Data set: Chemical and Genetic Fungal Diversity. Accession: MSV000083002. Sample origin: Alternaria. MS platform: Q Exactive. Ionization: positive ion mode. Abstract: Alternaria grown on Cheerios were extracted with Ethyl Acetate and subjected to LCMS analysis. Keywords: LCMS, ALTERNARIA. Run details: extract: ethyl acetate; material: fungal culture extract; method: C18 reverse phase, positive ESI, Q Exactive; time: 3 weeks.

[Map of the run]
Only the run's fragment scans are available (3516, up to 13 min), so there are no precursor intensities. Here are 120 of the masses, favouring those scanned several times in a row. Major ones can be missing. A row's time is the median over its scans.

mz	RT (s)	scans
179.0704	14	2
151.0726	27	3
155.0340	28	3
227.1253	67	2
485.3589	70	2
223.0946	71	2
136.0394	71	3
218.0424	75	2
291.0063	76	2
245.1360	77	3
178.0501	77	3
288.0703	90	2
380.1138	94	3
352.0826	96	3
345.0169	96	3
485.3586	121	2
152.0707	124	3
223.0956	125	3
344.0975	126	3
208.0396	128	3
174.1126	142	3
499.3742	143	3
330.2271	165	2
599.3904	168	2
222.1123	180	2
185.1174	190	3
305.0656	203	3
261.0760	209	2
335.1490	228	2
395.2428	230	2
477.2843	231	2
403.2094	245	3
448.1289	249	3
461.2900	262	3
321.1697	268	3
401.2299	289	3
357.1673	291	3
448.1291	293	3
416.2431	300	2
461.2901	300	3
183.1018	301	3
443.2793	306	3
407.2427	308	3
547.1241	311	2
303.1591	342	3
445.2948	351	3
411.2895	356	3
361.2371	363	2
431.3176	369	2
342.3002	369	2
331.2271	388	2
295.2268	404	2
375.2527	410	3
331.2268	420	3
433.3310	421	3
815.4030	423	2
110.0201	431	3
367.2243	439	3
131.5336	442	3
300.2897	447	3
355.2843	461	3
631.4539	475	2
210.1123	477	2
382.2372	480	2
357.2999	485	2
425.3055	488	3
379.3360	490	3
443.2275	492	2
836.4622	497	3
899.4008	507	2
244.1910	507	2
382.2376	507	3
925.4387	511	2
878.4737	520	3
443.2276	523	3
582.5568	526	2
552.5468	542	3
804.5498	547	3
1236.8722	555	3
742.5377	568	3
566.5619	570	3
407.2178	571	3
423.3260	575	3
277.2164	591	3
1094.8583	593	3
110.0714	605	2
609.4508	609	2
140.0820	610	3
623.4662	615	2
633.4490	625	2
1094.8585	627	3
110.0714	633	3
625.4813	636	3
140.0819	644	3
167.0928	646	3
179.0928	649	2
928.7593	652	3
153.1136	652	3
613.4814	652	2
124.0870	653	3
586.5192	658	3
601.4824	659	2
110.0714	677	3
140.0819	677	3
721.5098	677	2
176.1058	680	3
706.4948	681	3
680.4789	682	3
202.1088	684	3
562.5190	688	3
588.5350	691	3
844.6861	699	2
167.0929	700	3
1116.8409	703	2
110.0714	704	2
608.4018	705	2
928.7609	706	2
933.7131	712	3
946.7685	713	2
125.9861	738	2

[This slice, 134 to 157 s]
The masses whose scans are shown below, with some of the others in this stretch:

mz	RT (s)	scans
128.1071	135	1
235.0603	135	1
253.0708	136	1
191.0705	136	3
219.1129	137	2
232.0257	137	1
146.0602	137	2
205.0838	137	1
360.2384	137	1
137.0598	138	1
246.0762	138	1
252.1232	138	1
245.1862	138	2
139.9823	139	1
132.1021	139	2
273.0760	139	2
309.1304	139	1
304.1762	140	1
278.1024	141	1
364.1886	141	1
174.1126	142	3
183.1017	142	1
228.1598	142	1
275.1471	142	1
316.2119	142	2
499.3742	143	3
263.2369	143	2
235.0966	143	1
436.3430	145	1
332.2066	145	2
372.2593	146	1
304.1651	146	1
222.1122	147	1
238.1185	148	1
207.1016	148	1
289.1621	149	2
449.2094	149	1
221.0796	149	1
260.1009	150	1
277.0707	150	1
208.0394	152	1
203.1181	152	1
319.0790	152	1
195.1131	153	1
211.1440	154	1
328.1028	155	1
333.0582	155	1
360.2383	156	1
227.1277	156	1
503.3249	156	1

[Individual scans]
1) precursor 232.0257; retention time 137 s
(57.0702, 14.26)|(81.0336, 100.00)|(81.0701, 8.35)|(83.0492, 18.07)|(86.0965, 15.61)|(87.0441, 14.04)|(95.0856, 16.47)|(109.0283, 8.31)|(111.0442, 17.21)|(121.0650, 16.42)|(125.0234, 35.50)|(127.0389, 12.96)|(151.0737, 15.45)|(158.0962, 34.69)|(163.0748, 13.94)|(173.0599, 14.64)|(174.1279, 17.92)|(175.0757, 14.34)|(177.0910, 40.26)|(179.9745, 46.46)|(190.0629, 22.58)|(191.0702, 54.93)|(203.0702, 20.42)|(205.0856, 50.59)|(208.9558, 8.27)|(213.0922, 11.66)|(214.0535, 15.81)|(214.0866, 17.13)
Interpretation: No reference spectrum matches. No formula scored well. Small ions: 127.0389 C6H7O3+, 125.0234 C6H5O3+, 111.0442 C6H7O2+, 109.0283 C6H5O2+, 87.0441 C4H7O2+, 83.0492 C5H7O+, 81.0701 C6H9+, 81.0336 C5H5O+.

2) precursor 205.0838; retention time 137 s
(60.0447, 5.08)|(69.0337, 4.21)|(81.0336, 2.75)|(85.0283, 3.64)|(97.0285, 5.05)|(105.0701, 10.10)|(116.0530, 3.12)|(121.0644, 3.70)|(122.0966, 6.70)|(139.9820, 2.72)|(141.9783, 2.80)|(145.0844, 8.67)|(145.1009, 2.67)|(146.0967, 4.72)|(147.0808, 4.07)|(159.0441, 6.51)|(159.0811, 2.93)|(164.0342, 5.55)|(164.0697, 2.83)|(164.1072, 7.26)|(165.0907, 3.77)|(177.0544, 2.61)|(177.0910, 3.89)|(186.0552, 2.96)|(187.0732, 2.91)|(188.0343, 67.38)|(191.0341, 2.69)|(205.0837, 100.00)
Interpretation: Best ion formula, uncertain: C10H14NaO3+. A better scan would help confirm this.

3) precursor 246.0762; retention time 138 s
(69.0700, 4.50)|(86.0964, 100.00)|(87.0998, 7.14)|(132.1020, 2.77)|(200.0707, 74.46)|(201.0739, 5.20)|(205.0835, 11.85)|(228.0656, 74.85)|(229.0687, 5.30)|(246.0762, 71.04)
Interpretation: Ion C13H12NO4+, likely [M+H]+ of C13H11NO4; structure open. (p = 0.76).
Annotated peaks:
200.0707: C12H10NO2+ (CH2O2 lost)
228.0656: C13H10NO3+ (H2O lost)
246.0762: C13H12NO4+ (precursor)

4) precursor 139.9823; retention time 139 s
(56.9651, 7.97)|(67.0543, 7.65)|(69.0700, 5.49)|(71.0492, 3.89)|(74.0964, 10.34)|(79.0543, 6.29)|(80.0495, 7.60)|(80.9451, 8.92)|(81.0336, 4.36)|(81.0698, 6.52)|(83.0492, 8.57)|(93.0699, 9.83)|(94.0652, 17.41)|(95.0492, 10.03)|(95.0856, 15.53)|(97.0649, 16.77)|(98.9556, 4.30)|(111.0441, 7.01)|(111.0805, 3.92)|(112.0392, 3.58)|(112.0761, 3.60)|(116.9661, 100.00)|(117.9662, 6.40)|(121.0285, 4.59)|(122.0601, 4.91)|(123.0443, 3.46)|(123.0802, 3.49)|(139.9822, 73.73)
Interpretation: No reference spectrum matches. No formula scored well.

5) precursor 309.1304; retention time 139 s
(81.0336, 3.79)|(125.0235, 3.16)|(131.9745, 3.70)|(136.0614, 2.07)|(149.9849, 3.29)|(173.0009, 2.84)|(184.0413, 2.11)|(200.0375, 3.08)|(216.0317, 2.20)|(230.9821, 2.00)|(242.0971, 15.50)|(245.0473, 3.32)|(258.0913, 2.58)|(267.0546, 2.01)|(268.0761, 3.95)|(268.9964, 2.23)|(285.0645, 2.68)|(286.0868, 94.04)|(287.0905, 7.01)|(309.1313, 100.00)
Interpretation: Ion formula C14H22NaO6+; adduct and structure open. A better scan would help confirm this. Some main peaks are unassigned, so the spectrum may be mixed.

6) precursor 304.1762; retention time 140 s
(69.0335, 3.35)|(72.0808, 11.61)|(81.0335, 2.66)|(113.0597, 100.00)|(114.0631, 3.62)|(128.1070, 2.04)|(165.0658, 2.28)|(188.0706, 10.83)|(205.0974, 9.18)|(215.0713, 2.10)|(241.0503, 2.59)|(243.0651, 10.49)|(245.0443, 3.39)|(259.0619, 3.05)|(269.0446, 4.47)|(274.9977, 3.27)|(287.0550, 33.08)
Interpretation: Tentatively C=C(C)C(=O)OCCOCCOCCOC(=O)C(=C)C (C14H22O6, [M+NH4]+). (p = 0.63).
Annotated peaks:
113.0597: C6H9O2+
188.0706: C11H10NO2+
Ranked candidates for C14H22O6 [M+NH4]+:
C=C(C)C(=O)OCCOCCOCCOC(=O)C(=C)C (0.63)
not listed (0.37)

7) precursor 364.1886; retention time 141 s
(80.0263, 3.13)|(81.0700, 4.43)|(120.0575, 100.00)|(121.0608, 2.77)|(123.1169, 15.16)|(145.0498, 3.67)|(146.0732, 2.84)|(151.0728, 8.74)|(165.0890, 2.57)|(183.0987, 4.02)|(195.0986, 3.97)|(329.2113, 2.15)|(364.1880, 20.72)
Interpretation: Ion C17H31ClNO5+, likely [M+H]+ of C17H30ClNO5; structure open. (p = 0.79).
Annotated peaks:
81.0700: C6H9+
120.0575: C5H11ClN+
123.1169: C9H15+
364.1880: C17H31ClNO5+ (precursor)
Ranked candidates for C17H30ClNO5 [M+H]+:
CC1(C)CC(OC(=O)CCC(=O)OCCO)CC(C)(C)N1CCCl (in silico) (0.18)
not listed (0.82)

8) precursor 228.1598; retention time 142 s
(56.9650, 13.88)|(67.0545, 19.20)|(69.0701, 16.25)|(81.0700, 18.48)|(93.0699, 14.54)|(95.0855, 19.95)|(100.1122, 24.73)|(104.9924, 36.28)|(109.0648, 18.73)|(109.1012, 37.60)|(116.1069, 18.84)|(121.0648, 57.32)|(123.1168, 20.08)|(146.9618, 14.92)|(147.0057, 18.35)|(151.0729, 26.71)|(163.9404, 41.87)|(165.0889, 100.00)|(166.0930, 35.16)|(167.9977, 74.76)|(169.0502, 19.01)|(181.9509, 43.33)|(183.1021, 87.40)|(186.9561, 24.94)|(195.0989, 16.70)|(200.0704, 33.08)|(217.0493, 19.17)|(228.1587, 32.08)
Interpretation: Best ion formula, uncertain: C12H22NO3+. A better scan would help confirm this.

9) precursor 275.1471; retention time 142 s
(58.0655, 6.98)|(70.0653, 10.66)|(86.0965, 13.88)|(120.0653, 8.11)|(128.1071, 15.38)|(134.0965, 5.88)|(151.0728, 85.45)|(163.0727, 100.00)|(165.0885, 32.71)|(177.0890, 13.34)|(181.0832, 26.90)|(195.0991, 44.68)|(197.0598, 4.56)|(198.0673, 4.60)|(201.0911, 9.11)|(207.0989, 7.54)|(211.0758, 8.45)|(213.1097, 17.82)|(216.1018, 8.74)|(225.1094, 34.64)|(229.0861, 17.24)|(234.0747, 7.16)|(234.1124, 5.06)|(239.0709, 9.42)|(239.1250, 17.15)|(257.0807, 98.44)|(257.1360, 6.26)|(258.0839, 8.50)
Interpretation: Best ion formula, uncertain: C9H19N6O4+. (p = 0.61).
Annotated peaks:
58.0655: C3H8N+
70.0653: C4H8N+
86.0965: C5H12N+
120.0653: C4H10NO3+
163.0727: C6H7N6+
165.0885: C6H9N6+
177.0890: C7H9N6+
181.0832: C6H9N6O+
195.0991: C7H11N6O+
207.0989: C8H11N6O+
213.1097: C7H13N6O2+ (C2H6O2 lost)
225.1094: C8H13N6O2+
239.1250: C9H15N6O2+ (2 H2O lost)
257.1360: C9H17N6O3+ (H2O lost)
Ranked candidates for C9H18N6O4 [M+H]+:
COCN(CO)c1nc(N)nc(N(CO)COC)n1 (in silico) (0.09)
COCN(COC)c1nc(N)nc(N(CO)CO)n1 (0.07)
COCNc1nc(NCOC)nc(N(CO)CO)n1 (0.04)
not listed (0.80)

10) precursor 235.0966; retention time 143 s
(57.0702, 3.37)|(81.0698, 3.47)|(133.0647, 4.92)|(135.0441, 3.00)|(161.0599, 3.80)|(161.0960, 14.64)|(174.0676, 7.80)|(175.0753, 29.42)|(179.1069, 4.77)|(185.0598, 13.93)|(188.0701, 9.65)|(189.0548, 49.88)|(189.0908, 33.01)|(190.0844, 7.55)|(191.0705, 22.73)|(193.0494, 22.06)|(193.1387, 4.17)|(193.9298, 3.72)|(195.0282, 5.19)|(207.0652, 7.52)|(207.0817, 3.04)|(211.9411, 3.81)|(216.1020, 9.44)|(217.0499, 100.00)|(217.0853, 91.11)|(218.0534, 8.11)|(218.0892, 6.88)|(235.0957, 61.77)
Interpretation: Ion C13H15O4+, likely [M+H]+ of C13H14O4; structure open. (p = 0.83).
Annotated peaks:
133.0647: C9H9O+
161.0960: C11H13O+ (C2H2O3 lost)
175.0753: C11H11O2+ (C2H4O2 lost)
179.1069: C11H15O2+ (C2O2 lost)
185.0598: C12H9O2+
189.0548: C11H9O3+ (C2H6O lost)
189.0908: C12H13O2+ (CH2O2 lost)
191.0705: C11H11O3+ (C2H4O lost)
193.0494: C10H9O4+ (C3H6 lost)
207.0652: C11H11O4+ (C2H4 lost)
217.0853: C13H13O3+ (H2O lost)
235.0957: C13H15O4+ (precursor)

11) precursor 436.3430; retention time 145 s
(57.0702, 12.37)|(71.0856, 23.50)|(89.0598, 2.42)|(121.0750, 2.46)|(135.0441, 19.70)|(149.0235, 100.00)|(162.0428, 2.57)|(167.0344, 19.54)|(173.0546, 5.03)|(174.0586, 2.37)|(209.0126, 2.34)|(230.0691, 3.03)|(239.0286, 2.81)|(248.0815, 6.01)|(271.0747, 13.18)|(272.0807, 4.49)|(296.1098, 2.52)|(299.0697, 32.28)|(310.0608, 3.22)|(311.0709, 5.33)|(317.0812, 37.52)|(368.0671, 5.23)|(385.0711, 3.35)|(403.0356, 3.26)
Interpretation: [M+NH4]+ of C26H42O4; a weak lead is Diisononyl phthalate, CC(C)CCCCCCOC(=O)c1ccccc1C(=O)OCCCCCCC(C)C or something close to it. (p = 0.54).
Annotated peaks:
57.0702: C4H9+
71.0856: C5H11+
135.0441: C8H7O2+
149.0235: C8H5O3+
167.0344: C8H7O4+
Ranked candidates for C26H42O4 [M+NH4]+:
Diisononyl phthalate, CC(C)CCCCCCOC(=O)c1ccccc1C(=O)OCCCCCCC(C)C (0.29)
not listed (0.71)

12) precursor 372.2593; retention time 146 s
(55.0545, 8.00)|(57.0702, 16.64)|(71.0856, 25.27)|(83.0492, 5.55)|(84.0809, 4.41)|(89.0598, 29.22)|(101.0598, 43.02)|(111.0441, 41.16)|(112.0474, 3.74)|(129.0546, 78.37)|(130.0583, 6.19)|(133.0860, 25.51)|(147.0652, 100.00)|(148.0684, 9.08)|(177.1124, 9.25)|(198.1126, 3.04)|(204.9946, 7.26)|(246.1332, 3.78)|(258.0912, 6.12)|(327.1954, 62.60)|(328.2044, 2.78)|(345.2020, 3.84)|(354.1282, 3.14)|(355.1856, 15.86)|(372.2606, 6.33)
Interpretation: Ion C16H38NO8+, likely [M+NH4]+ of C16H34O8; structure open. A better scan would help confirm this. (p = 0.87).
Annotated peaks:
55.0545: C4H7+
57.0702: C4H9+
71.0856: C5H11+
83.0492: C5H7O+
89.0598: C4H9O2+
101.0598: C5H9O2+
111.0441: C6H7O2+
129.0546: C6H9O3+
133.0860: C6H13O3+
147.0652: C6H11O4+
177.1124: C8H17O4+
372.2606: C16H38NO8+ (precursor)
Ranked candidates for C16H34O8 [M+NH4]+:
CCOCCOCCOCCOCCOCCOCCOCCO (0.16)
not listed (0.84)

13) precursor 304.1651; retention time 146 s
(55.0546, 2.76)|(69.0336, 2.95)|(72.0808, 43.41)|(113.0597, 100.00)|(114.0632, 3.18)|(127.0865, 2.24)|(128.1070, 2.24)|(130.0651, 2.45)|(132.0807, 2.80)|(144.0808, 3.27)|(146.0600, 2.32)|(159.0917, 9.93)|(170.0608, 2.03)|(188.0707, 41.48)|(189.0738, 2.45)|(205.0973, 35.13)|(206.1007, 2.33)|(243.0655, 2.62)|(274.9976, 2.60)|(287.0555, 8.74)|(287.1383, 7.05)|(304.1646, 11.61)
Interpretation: Likely Val-trp, CC(C)C(N)C(=O)NC(Cc1c[nH]c2ccccc12)C(=O)O or a close isomer (C16H21N3O3, [M+H]+). (p = 0.79).
Annotated peaks:
72.0808: C4H10N+
113.0597: C6H9O2+
159.0917: C10H11N2+
188.0707: C11H10NO2+
205.0973: C11H13N2O2+ (C5H9NO lost)
287.1383: C16H19N2O3+ (NH3 lost)
304.1646: C16H22N3O3+ (precursor)

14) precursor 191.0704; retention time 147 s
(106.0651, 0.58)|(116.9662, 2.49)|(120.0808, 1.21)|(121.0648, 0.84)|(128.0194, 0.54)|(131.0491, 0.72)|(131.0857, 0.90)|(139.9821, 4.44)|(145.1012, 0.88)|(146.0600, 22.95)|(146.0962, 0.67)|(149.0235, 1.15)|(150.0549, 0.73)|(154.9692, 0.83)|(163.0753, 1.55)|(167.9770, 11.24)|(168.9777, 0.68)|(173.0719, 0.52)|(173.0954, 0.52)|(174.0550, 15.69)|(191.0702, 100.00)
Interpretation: Ion formula C11H11O3+; adduct and structure open. A better scan would help confirm this.

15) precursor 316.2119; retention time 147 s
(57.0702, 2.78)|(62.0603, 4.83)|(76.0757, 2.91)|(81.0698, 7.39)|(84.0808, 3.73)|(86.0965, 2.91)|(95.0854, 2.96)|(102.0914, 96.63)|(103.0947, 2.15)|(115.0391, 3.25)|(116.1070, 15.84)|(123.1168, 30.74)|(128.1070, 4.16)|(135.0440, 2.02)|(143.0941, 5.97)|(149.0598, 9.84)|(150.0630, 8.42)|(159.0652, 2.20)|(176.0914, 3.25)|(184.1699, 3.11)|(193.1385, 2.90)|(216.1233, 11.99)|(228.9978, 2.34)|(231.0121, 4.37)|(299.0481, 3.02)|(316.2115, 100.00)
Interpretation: [M+H]+ of C16H29NO5; a weak lead is COC(=O)CCC(=O)OCCN1C(C)(C)CC(O)CC1(C)C or something close to it. (p = 0.52).
Annotated peaks:
62.0603: C2H8NO+
81.0698: C6H9+
102.0914: C5H12NO+
116.1070: C6H14NO+
123.1168: C9H15+
128.1070: C7H14NO+
149.0598: C9H9O2+
216.1233: C10H18NO4+
316.2115: C16H30NO5+ (precursor)
Ranked candidates for C16H29NO5 [M+H]+:
COC(=O)CCC(=O)OCCN1C(C)(C)CC(O)CC1(C)C (0.20)
C=C(CC(=O)OC)OOCCN1C(C)(C)CC(O)CC1(C)C (0.06)
COC(=O)CCC(=O)OCCN1C(C)(C)CCC(O)C1(C)C (0.05)
COC(=O)CCC(=O)OC1CC(C)(C)N(CCO)C(C)(C)C1 (in silico) (0.03)
not listed (0.66)

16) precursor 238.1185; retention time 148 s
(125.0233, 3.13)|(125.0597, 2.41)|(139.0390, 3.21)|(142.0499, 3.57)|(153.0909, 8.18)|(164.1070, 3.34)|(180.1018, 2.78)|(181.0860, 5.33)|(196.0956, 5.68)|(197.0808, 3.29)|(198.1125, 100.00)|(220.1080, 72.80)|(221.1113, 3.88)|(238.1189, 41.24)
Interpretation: Best ion formula, uncertain: C11H16N3O3+. A better scan would help confirm this. (p = 0.76).
Annotated peaks:
153.0909: C9H13O2+ (C2H3N3O lost)
181.0860: C10H13O3+ (CH3N3 lost)
198.1125: C10H16NO3+ (CN2 lost)
220.1080: C11H14N3O2+ (H2O lost)
238.1189: C11H16N3O3+ (precursor)

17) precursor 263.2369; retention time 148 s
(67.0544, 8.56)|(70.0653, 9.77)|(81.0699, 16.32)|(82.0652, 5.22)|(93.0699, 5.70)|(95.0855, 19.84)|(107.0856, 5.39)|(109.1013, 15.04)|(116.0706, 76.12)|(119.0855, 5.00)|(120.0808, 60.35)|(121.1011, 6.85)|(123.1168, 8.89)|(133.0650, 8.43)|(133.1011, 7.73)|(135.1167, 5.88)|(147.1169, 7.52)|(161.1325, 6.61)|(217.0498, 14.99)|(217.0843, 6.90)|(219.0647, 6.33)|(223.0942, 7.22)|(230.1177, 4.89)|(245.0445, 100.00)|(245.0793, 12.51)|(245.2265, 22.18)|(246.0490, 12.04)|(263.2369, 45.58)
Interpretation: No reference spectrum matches. No formula scored well. Mass differences fit H2O to 245.2265. Small ions: 161.1325 C12H17+, 147.1169 C11H15+, 135.1167 C10H15+, 133.1011 C10H13+, 123.1168 C9H15+, 121.1011 C9H13+, 119.0855 C9H11+, 109.1013 C8H13+, 107.0856 C8H11+, 95.0855 C7H11+, 93.0699 C7H9+, 81.0699 C6H9+, 67.0544 C5H7+.

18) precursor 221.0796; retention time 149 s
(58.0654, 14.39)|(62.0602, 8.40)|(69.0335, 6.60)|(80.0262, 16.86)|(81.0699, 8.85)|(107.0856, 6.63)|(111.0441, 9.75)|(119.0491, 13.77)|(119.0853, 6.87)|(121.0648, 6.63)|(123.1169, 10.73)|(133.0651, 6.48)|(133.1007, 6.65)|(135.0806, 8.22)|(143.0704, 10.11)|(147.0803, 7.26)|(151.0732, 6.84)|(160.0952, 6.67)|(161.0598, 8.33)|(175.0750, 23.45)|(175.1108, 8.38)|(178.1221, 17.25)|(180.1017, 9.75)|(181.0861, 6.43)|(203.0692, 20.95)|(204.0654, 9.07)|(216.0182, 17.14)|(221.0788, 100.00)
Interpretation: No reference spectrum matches. No formula scored well. Mass differences fit H2O to 203.0692, CH2O2 to 175.0750, C2H2O3 to 147.0803. Small ions: 143.0704 C7H11O3+, 135.0806 C9H11O+, 133.1007 C10H13+, 121.0648 C8H9O+, 119.0853 C9H11+, 111.0441 C6H7O2+, 107.0856 C8H11+, 81.0699 C6H9+, 69.0335 C4H5O+, 62.0602 C2H8NO+, 58.0654 C3H8N+.

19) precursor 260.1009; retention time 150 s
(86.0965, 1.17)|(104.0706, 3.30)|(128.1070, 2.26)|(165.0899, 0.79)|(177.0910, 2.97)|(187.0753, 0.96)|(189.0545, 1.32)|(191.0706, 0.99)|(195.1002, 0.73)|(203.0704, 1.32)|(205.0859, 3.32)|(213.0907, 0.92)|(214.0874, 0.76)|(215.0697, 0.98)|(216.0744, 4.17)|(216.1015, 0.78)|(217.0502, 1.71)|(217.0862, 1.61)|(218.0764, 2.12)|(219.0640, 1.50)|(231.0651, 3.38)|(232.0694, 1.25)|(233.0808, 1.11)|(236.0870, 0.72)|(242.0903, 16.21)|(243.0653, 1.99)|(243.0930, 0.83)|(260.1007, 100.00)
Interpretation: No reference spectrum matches. Tentative formulas, best first: C6H19N3O6P+, score 0.13; C11H15N3NaO3+, score 0.10. Mass differences fit H2O to 242.0903. Small ions: 128.1070 C7H14NO+, 104.0706 C4H10NO2+, 86.0965 C5H12N+.

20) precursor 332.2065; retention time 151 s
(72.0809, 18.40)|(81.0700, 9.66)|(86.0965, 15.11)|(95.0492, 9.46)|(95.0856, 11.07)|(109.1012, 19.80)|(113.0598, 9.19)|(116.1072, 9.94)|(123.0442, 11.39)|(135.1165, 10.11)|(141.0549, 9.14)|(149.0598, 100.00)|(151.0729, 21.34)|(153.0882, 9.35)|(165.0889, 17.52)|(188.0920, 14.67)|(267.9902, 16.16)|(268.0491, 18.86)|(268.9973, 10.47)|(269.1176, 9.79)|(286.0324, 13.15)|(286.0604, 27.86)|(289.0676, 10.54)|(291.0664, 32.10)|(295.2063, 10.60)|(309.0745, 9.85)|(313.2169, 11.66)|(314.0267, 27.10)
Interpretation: Best ion formula, uncertain: C16H30NO6+. A better scan would help confirm this.

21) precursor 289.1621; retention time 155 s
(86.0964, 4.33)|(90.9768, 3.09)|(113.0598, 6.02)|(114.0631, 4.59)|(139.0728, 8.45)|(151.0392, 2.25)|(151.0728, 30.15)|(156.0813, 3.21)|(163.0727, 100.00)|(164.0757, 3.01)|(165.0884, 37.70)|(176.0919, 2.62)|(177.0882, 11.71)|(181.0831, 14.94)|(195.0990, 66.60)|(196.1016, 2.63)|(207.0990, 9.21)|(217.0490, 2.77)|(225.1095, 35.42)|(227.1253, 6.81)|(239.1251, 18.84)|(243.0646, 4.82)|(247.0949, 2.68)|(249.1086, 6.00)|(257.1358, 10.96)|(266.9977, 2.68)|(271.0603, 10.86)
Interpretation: Best ion formula, uncertain: C10H21N6O4+. (p = 0.81). Class: Organooxygen compounds.
Annotated peaks:
86.0964: C5H12N+
113.0598: C6H9O2+
177.0882: C7H9N6+
195.0990: C7H11N6O+
207.0990: C8H11N6O+
225.1095: C8H13N6O2+
227.1253: C8H15N6O2+ (C2H6O2 lost)
239.1251: C9H15N6O2+
257.1358: C9H17N6O3+ (CH4O lost)

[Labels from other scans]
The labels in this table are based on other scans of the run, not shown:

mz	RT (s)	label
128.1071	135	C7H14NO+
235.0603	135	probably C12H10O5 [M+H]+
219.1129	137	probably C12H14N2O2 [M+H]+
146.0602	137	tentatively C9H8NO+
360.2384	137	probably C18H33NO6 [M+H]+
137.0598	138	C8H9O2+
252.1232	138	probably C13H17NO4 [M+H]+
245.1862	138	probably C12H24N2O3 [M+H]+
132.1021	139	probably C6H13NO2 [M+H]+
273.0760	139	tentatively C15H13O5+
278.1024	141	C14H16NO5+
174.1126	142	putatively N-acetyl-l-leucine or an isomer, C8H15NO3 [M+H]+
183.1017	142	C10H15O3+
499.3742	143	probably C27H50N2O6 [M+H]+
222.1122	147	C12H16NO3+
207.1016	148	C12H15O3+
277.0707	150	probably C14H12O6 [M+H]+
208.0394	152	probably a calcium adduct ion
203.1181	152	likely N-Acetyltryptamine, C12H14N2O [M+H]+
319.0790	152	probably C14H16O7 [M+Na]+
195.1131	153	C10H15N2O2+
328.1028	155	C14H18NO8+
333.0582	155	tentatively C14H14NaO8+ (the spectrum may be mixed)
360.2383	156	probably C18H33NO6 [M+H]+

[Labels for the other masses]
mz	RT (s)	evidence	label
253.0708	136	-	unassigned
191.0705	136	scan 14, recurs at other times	probably C11H11O3+ (perhaps background, or a peak's tail)
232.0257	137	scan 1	unassigned
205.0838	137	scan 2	tentatively C10H14NaO3+
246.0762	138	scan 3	probably C13H11NO4 [M+H]+
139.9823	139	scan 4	unassigned
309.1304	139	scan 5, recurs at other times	probably C14H22NaO6+ (the spectrum may be mixed) (perhaps background, or a peak's tail)
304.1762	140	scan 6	tentatively C=C(C)C(=O)OCCOCCOCCOC(=O)C(=C)C, C14H22O6 [M+NH4]+, usually a lab contaminant
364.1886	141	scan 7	probably C17H30ClNO5 [M+H]+
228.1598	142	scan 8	tentatively C12H22NO3+
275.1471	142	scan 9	tentatively C9H19N6O4+
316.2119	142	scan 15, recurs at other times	tentatively COC(=O)CCC(=O)OCCN1C(C)(C)CC(O)CC1(C)C or an isomer, C16H29NO5 [M+H]+, usually a lab contaminant (perhaps background, or a peak's tail)
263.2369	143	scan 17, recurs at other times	unassigned (perhaps background, or a peak's tail)
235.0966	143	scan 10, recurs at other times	probably C13H14O4 [M+H]+ (perhaps background, or a peak's tail)
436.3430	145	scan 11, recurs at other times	tentatively Diisononyl phthalate or an isomer, C26H42O4 [M+NH4]+, usually a lab contaminant (perhaps background, or a peak's tail)
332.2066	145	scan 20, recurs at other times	tentatively C16H30NO6+ (perhaps background, or a peak's tail)
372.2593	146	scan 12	probably C16H34O8 [M+NH4]+
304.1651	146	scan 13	likely Val-trp or an isomer, C16H21N3O3 [M+H]+
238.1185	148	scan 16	tentatively C11H16N3O3+
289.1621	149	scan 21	tentatively C10H21N6O4+
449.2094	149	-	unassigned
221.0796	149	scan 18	unassigned
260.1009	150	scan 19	unassigned
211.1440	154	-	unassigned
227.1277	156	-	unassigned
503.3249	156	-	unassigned